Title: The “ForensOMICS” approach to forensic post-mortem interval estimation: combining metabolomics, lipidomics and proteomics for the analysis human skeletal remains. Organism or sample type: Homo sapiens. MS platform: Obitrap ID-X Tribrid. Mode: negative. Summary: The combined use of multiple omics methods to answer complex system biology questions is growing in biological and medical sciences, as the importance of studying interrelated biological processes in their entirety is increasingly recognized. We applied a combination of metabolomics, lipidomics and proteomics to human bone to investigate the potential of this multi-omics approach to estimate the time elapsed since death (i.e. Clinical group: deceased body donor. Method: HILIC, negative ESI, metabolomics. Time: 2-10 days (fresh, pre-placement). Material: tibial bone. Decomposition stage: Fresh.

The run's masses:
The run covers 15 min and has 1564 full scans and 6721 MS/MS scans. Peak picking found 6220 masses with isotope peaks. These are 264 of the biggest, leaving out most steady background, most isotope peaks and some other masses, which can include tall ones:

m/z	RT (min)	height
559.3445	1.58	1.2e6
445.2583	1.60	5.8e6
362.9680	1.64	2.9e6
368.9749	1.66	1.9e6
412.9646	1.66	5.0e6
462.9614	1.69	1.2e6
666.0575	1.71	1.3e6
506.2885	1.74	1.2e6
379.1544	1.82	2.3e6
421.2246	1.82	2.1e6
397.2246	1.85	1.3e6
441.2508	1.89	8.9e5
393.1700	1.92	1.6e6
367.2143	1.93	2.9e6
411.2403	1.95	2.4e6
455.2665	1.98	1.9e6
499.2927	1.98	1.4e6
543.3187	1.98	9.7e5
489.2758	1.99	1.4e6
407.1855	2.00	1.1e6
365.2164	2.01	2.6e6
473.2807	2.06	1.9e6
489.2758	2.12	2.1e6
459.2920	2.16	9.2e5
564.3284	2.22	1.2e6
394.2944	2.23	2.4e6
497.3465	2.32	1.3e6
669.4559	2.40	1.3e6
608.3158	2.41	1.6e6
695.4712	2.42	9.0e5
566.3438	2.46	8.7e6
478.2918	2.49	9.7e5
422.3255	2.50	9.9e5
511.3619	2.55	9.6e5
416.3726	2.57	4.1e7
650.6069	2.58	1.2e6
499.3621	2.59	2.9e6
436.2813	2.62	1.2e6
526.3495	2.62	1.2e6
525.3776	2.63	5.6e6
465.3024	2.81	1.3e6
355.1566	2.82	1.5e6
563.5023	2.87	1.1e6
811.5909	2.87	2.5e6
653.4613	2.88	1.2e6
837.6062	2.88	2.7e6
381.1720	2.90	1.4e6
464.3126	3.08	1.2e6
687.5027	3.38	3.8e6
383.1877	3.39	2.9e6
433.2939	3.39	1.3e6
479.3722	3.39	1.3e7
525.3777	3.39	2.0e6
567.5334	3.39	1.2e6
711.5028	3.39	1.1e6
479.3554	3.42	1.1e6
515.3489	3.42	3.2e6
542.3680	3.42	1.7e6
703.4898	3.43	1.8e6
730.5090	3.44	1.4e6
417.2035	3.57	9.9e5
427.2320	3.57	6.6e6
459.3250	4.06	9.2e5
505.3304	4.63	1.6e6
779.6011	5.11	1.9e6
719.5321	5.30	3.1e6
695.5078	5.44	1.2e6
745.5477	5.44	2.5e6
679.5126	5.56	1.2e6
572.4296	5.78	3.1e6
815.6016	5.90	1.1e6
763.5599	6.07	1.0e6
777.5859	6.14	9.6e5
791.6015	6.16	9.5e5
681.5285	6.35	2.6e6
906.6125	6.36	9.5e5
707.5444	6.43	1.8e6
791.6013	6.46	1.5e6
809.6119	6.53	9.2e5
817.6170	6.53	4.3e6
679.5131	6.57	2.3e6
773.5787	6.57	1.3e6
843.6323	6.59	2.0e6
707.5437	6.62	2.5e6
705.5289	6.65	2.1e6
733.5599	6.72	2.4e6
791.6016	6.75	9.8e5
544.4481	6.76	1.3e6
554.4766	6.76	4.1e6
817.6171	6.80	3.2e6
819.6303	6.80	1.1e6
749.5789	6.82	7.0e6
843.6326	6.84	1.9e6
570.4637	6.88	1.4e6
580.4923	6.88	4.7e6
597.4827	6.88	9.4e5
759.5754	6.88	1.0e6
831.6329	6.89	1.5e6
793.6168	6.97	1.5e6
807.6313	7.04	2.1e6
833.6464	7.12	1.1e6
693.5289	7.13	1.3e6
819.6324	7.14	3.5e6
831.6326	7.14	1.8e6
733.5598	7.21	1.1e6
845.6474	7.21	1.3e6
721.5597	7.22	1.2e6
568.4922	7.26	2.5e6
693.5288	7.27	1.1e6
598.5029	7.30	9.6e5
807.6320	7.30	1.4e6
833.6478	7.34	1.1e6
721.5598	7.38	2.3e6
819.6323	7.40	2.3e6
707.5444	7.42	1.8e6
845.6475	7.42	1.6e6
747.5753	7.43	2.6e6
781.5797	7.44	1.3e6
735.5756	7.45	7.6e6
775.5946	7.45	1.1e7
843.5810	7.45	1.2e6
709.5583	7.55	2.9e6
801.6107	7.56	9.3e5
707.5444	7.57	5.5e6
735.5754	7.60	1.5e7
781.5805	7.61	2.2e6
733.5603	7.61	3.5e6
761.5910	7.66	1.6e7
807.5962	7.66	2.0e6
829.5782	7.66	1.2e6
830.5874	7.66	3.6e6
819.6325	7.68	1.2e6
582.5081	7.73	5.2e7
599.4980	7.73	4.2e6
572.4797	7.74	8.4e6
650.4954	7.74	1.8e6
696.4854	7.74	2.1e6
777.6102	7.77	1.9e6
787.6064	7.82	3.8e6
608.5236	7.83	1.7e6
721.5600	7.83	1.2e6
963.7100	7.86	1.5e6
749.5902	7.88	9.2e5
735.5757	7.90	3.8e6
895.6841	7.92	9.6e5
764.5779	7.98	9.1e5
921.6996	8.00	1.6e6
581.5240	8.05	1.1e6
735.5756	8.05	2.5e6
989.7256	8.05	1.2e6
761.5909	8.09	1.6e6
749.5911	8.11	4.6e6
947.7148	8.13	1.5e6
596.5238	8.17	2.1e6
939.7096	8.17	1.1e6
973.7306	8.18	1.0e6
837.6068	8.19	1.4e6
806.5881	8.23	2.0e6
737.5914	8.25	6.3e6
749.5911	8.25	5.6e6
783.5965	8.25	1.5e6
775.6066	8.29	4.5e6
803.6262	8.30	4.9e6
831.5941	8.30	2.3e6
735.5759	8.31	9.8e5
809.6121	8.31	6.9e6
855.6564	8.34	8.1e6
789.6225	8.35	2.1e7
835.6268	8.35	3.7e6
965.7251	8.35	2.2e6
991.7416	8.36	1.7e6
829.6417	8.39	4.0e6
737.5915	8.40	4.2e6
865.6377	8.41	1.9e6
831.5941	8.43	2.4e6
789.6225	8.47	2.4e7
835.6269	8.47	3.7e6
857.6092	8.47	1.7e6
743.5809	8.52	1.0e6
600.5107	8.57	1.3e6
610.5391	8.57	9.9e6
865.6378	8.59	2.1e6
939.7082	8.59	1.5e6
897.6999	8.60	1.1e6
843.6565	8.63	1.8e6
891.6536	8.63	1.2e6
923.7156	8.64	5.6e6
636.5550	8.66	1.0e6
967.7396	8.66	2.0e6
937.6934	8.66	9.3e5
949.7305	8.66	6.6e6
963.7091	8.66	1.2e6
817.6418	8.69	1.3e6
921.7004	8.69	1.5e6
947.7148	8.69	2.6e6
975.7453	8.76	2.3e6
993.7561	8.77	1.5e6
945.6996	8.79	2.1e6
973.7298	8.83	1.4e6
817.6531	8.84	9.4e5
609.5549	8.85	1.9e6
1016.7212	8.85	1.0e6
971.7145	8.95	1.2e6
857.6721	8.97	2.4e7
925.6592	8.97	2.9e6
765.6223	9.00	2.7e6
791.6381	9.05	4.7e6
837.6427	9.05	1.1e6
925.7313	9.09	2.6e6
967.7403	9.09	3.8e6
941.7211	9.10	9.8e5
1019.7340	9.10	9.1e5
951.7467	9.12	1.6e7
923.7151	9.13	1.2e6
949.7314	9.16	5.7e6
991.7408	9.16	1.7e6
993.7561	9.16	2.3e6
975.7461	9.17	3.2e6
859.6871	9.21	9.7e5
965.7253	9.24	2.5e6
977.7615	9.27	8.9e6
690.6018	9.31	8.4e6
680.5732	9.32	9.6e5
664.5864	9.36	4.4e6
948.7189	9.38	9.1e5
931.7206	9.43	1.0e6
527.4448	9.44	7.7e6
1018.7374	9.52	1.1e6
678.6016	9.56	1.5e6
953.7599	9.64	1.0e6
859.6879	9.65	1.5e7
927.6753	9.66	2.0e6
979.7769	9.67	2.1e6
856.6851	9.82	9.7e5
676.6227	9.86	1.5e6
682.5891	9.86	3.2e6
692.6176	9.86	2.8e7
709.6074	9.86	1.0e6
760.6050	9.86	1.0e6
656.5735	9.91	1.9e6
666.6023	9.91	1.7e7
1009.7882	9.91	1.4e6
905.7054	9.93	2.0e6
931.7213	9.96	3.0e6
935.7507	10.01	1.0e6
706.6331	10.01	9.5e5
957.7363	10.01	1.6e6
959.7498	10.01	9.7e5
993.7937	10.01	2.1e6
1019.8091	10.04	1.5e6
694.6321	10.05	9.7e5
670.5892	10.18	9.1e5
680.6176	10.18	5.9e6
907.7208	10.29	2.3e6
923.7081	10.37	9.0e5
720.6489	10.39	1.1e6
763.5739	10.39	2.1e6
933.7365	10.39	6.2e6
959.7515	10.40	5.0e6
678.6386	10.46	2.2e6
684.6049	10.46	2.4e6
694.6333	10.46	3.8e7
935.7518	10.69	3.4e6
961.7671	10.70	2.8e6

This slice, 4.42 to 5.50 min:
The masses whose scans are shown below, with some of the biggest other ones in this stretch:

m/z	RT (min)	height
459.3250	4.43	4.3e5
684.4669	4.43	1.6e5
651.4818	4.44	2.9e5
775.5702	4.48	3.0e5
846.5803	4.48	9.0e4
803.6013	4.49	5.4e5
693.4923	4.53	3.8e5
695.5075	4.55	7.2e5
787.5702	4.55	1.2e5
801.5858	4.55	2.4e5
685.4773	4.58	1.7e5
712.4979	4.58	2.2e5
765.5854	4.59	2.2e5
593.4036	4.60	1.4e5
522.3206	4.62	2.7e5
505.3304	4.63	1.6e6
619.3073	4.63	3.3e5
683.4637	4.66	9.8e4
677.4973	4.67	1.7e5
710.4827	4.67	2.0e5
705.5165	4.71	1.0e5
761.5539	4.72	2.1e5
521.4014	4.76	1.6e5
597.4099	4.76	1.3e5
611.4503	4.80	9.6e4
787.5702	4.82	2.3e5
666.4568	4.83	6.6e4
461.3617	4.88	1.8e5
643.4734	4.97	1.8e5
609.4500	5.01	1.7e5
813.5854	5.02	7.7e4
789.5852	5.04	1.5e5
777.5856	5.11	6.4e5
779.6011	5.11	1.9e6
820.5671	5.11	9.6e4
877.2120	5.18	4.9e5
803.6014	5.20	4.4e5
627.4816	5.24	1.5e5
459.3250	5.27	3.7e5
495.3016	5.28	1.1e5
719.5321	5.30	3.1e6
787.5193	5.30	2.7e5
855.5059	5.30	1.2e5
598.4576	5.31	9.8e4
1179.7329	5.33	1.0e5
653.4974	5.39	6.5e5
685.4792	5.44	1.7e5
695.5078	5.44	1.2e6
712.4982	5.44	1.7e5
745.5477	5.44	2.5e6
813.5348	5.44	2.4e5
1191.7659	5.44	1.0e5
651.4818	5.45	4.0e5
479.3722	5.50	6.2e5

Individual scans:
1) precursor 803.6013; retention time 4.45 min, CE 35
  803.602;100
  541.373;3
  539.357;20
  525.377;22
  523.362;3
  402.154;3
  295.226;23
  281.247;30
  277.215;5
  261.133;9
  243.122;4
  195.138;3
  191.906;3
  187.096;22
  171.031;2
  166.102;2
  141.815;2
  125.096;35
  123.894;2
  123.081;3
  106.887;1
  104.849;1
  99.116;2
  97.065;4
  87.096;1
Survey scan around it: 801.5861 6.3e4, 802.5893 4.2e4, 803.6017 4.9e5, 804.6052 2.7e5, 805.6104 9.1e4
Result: Best ion formula, uncertain: C48H83O9-.
Peak assignments: m/z 97.065 C6H9O-; m/z 99.116 C7H15-; m/z 123.081 C8H11O-; m/z 125.096 C8H13O-; m/z 187.096 C9H15O4-; m/z 195.138 C12H19O2-; m/z 243.122 C12H19O5-; m/z 261.133 C12H21O6-; m/z 277.215 C18H29O2-; m/z 281.247 C18H33O2-; m/z 295.226 C18H31O3-; m/z 523.362 C30H51O7-; m/z 525.377 C30H53O7-; m/z 539.357 C30H51O8-; m/z 541.373 C30H53O8-; m/z 803.602 precursor

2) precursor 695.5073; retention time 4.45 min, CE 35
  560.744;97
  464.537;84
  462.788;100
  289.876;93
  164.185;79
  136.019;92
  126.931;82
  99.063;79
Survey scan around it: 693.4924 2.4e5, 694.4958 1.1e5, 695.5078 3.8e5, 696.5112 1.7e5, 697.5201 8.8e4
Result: Likely inorganic or metal-containing ion.

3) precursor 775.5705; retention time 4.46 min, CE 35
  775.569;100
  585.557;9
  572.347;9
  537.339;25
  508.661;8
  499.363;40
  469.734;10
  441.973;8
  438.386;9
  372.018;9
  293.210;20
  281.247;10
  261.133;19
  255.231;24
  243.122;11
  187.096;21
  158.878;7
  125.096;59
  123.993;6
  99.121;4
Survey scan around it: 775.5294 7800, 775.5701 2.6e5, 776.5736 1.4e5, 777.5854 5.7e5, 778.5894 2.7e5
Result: C46H79O9-; most likely C46H80O9 as [M-H]-. No structure assigned.
Peak assignments: m/z 125.096 C8H13O-; m/z 187.096 C9H15O4-; m/z 243.122 C12H19O5-; m/z 255.231 C16H31O2-; m/z 261.133 C12H21O6-; m/z 281.247 C18H33O2-; m/z 293.210 C18H29O3-; m/z 499.363 C28H51O7-; m/z 537.339 C30H49O8-; m/z 585.557 C40H73O2-; m/z 775.569 precursor

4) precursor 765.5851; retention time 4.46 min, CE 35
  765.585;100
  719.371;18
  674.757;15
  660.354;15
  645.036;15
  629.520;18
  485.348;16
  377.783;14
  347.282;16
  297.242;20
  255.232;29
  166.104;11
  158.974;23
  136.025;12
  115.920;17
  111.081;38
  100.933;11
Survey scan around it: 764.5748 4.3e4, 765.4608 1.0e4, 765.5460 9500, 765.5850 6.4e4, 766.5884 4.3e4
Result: Best ion formula, uncertain: C45H81O9-. A better scan would help confirm this.

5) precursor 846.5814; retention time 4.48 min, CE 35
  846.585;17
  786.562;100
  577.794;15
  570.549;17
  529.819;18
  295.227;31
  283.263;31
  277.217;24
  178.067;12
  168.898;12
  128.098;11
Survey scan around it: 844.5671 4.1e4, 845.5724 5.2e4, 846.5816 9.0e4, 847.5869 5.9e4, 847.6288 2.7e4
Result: Best ion formula, uncertain: C45H85NO11P-.
Peak assignments: m/z 277.217 C18H29O2-; m/z 283.263 C18H35O2-; m/z 295.227 C18H31O3-; m/z 786.562 C43H81NO9P- (C2H4O2 lost); m/z 846.585 precursor

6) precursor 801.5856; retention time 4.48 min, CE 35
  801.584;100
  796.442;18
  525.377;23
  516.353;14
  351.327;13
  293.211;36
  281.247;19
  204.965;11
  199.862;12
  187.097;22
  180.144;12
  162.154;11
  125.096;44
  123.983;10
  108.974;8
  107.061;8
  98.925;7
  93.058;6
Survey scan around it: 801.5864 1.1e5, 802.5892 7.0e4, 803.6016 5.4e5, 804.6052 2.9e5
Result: Best ion formula, uncertain: C48H81O9-. This ion alone may not settle the call.
Peak assignments: m/z 125.096 C8H13O-; m/z 187.097 C9H15O4-; m/z 281.247 C18H33O2-; m/z 293.211 C18H29O3-; m/z 351.327 C23H43O2-; m/z 525.377 C30H53O7-; m/z 801.584 precursor

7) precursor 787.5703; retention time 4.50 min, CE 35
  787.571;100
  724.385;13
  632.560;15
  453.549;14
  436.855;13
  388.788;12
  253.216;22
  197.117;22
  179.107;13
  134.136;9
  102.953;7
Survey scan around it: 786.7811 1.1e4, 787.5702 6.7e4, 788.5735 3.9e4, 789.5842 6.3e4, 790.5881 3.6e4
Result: C45H80NaO9-; most likely C45H82O9 as [M+Na-2H]-. No structure assigned. This ion alone may not settle the call.
Peak assignments: m/z 179.107 C11H15O2-; m/z 197.117 C11H17O3-; m/z 253.216 C16H29O2-; m/z 787.571 precursor

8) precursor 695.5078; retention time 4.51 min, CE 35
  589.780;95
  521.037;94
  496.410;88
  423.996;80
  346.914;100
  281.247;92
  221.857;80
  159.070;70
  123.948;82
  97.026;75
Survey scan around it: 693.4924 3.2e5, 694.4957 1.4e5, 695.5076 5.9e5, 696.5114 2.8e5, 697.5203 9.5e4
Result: Best ion formula, uncertain: C38H70F3O7-. This ion alone may not settle the call. Much of the strong signal is not assigned to this ion.

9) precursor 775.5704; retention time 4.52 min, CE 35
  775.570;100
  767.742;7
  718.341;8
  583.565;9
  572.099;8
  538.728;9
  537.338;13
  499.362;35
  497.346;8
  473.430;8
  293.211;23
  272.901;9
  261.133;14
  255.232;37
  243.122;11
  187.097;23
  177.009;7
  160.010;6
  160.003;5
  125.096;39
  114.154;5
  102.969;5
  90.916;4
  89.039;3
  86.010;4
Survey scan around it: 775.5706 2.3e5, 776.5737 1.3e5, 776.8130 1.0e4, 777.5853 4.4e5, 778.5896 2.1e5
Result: C46H79O9-; most likely C46H80O9 as [M-H]-. No structure assigned.
Peak assignments: m/z 89.039 C7H5-; m/z 125.096 C8H13O-; m/z 187.097 C9H15O4-; m/z 243.122 C12H19O5-; m/z 255.232 C16H31O2-; m/z 261.133 C12H21O6-; m/z 293.211 C18H29O3-; m/z 473.430 C32H57O2-; m/z 497.346 C28H49O7-; m/z 499.362 C28H51O7-; m/z 537.338 C30H49O8-; m/z 775.570 precursor

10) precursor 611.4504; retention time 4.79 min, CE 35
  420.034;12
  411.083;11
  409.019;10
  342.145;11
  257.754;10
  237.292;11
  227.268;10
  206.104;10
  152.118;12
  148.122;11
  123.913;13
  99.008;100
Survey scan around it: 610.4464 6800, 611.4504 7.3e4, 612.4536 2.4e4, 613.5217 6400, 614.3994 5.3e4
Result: Best ion formula, uncertain: C36H64ClO5-. This ion alone may not settle the call. Much of the strong signal is not assigned to this ion.

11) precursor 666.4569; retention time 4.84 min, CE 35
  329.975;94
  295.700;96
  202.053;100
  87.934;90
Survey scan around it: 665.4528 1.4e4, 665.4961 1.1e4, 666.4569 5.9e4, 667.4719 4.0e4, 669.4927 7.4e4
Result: Best ion formula, uncertain: C35H63F3NO7-. This ion alone may not settle the call.

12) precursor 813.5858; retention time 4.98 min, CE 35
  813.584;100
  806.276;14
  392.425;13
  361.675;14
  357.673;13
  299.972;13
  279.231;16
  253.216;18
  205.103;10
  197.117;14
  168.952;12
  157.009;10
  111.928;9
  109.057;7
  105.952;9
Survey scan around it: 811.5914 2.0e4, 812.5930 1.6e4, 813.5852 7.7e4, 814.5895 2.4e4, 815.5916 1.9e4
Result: Best ion formula, uncertain: C47H82NaO9-. This ion alone may not settle the call.

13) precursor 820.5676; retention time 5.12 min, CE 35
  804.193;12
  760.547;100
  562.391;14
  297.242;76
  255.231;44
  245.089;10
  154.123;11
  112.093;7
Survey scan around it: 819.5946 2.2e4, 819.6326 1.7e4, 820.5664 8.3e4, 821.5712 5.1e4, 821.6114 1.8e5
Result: A weak lead: PC 34:1;O, C42H82NO9P, [M+HCOO]-.
Peak assignments: m/z 154.123 C9H16NO-; m/z 255.231 C16H31O2-; m/z 297.242 C18H33O3-; m/z 760.547 C41H79NO9P- (C2H4O2 lost)

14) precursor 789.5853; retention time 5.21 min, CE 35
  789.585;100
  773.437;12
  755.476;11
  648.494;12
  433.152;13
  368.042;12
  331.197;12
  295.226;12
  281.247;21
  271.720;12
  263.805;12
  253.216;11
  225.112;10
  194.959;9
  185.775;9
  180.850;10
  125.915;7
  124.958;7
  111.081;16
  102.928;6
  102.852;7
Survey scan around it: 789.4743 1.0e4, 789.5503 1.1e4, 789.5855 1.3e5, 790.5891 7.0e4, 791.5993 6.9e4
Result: Best ion formula, uncertain: C47H81O9-. A better scan would help confirm this.

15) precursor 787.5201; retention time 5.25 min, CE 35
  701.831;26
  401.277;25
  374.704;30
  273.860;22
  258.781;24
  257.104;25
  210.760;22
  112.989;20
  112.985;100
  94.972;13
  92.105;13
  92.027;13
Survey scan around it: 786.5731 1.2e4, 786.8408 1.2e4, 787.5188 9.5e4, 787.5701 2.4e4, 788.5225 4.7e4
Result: Best ion formula, uncertain: C39H77N2NaO10P-. This ion alone may not settle the call.
Peak assignments: m/z 112.985 C2H2NaO4-

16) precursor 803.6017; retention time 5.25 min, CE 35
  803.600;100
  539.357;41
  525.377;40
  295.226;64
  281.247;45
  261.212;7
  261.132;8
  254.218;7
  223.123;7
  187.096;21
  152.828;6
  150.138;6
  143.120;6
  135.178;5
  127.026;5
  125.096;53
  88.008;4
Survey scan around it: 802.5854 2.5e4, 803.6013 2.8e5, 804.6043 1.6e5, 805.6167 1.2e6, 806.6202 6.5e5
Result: Best ion formula, uncertain: C48H83O9-.
Peak assignments: m/z 125.096 C8H13O-; m/z 187.096 C9H15O4-; m/z 261.132 C12H21O6-; m/z 281.247 C18H33O2-; m/z 295.226 C18H31O3-; m/z 525.377 C30H53O7-; m/z 539.357 C30H51O8-; m/z 803.600 precursor

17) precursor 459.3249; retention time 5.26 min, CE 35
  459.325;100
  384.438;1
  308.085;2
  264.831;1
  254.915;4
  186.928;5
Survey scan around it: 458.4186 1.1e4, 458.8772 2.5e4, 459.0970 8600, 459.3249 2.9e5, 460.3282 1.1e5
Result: The ion is C32H43O2-. This ion alone may not settle the call.

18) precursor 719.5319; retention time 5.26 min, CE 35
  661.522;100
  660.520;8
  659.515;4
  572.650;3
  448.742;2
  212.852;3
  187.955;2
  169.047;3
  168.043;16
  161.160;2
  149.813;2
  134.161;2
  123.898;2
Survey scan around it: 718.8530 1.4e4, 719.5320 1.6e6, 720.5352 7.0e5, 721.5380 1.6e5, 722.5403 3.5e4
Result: Best ion formula, uncertain: C38H76N2O8P-. A better scan would help confirm this.
Peak assignments: m/z 661.522 C36H74N2O6P- (C2H2O2 lost)

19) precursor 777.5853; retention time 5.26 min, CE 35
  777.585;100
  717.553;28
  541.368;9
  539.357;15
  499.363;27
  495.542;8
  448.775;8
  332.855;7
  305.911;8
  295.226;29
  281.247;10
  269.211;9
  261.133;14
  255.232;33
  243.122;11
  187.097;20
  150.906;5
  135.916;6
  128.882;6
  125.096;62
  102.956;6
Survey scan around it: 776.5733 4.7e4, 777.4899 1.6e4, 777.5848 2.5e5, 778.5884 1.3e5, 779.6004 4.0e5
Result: Best ion formula, uncertain: C46H81O9-.
Peak assignments: m/z 125.096 C8H13O-; m/z 187.097 C9H15O4-; m/z 243.122 C12H19O5-; m/z 255.232 C16H31O2-; m/z 261.133 C12H21O6-; m/z 269.211 C16H29O3-; m/z 281.247 C18H33O2-; m/z 295.226 C18H31O3-; m/z 499.363 C28H51O7-; m/z 539.357 C30H51O8-; m/z 541.368 C30H53O8-; m/z 777.585 precursor

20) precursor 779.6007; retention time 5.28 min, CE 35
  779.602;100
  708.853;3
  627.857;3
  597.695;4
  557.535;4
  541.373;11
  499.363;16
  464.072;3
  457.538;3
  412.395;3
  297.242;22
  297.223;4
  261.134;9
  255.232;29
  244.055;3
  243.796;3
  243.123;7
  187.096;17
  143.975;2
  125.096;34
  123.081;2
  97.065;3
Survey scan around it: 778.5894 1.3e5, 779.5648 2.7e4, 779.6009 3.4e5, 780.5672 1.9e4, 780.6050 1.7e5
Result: C46H83O9-; most likely C46H84O9 as [M-H]-. No structure assigned.
Peak assignments: m/z 97.065 C6H9O-; m/z 123.081 C8H11O-; m/z 125.096 C8H13O-; m/z 187.096 C9H15O4-; m/z 243.123 C12H19O5-; m/z 255.232 C16H31O2-; m/z 261.134 C12H21O6-; m/z 297.223 C21H29O-; m/z 297.242 C18H33O3-; m/z 499.363 C28H51O7-; m/z 541.373 C30H53O8-; m/z 779.602 precursor

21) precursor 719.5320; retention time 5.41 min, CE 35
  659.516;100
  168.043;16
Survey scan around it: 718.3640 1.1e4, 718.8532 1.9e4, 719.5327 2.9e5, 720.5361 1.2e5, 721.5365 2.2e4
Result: Level 3: SM 32:1;O2 | C37H75N2O6P | [M+HCOO]-.

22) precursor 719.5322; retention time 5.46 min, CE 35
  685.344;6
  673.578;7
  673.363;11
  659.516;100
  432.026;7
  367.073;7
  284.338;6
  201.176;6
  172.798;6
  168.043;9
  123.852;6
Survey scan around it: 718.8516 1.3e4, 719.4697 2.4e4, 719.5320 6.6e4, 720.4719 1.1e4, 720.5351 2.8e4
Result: sphingomyelin; SM 32:1;O2; C37H75N2O6P; [M+HCOO]-.

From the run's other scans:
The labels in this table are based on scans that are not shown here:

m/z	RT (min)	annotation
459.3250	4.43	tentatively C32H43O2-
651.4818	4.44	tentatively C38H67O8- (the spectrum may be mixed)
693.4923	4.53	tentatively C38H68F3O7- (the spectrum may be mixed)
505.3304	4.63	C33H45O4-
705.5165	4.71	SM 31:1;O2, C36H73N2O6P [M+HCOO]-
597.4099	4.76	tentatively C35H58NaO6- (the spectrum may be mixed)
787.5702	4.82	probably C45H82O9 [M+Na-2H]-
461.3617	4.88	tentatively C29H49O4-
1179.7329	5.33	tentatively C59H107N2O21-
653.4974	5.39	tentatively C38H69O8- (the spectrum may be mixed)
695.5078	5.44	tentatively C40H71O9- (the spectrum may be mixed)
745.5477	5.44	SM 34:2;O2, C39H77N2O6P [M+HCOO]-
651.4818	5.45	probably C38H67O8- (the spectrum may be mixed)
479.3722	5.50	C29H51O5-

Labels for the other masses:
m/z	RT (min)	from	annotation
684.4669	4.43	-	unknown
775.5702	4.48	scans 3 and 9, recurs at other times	probably C46H80O9 [M-H]- (perhaps background, or a peak's tail)
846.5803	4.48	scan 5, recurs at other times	tentatively C45H85NO11P- (perhaps background, or a peak's tail)
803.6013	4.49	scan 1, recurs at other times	tentatively C48H83O9- (perhaps background, or a peak's tail)
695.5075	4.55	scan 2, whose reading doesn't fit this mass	unknown
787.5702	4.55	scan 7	probably C45H82O9 [M+Na-2H]-
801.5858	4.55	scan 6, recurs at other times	tentatively C48H81O9- (perhaps background, or a peak's tail)
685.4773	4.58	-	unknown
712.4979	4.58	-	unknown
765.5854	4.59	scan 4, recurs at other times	tentatively C45H81O9- (perhaps background, or a peak's tail)
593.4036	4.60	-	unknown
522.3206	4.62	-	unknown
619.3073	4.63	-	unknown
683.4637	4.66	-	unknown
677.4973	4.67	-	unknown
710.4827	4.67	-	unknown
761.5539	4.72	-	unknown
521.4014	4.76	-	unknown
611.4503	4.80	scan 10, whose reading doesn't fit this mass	unknown
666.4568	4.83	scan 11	tentatively C35H63F3NO7-
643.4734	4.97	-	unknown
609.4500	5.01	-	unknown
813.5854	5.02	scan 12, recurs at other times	tentatively C47H82NaO9- (perhaps background, or a peak's tail)
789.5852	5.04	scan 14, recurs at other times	tentatively C47H81O9- (perhaps background, or a peak's tail)
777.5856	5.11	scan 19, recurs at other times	tentatively C46H81O9- (perhaps background, or a peak's tail)
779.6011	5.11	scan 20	probably C46H84O9 [M-H]-
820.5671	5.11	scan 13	tentatively PC 34:1;O, C42H82NO9P [M+HCOO]-
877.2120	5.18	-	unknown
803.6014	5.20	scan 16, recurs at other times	tentatively C48H83O9- (perhaps background, or a peak's tail)
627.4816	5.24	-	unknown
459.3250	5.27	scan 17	probably C32H43O2-
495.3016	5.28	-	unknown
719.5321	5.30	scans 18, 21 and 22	SM 32:1;O2, C37H75N2O6P [M+HCOO]-
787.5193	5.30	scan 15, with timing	probably [M+HCOO+HCOONa]- of the molecule that gives 719.5321 (SM 32:1;O2)
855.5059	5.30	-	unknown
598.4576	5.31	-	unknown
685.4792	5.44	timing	probably [M+Cl]- of the molecule that gives 695.5078 (tentatively C39H70O7)
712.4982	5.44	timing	probably [M+NO3]- of the molecule that gives 695.5078 (tentatively C39H70O7)
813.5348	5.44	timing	probably [M+HCOO+HCOONa]- of the molecule that gives 745.5477 (SM 34:2;O2)
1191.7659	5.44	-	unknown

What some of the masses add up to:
- At 5.30 min, 2 masses probably come from one molecule, SM 32:1;O2 (C37H75N2O6P): 719.5321 [M+HCOO]- and 787.5193 [M+HCOO+HCOONa]-.
- At 5.44 min, 2 masses probably come from one molecule, SM 34:2;O2 (C39H77N2O6P): 745.5477 [M+HCOO]- and 813.5348 [M+HCOO+HCOONa]-.
- At 5.44 min, 3 masses probably come from one molecule, C39H70O7: 695.5078 [M+HCOO]-, 685.4792 [M+Cl]- and 712.4982 [M+NO3]-.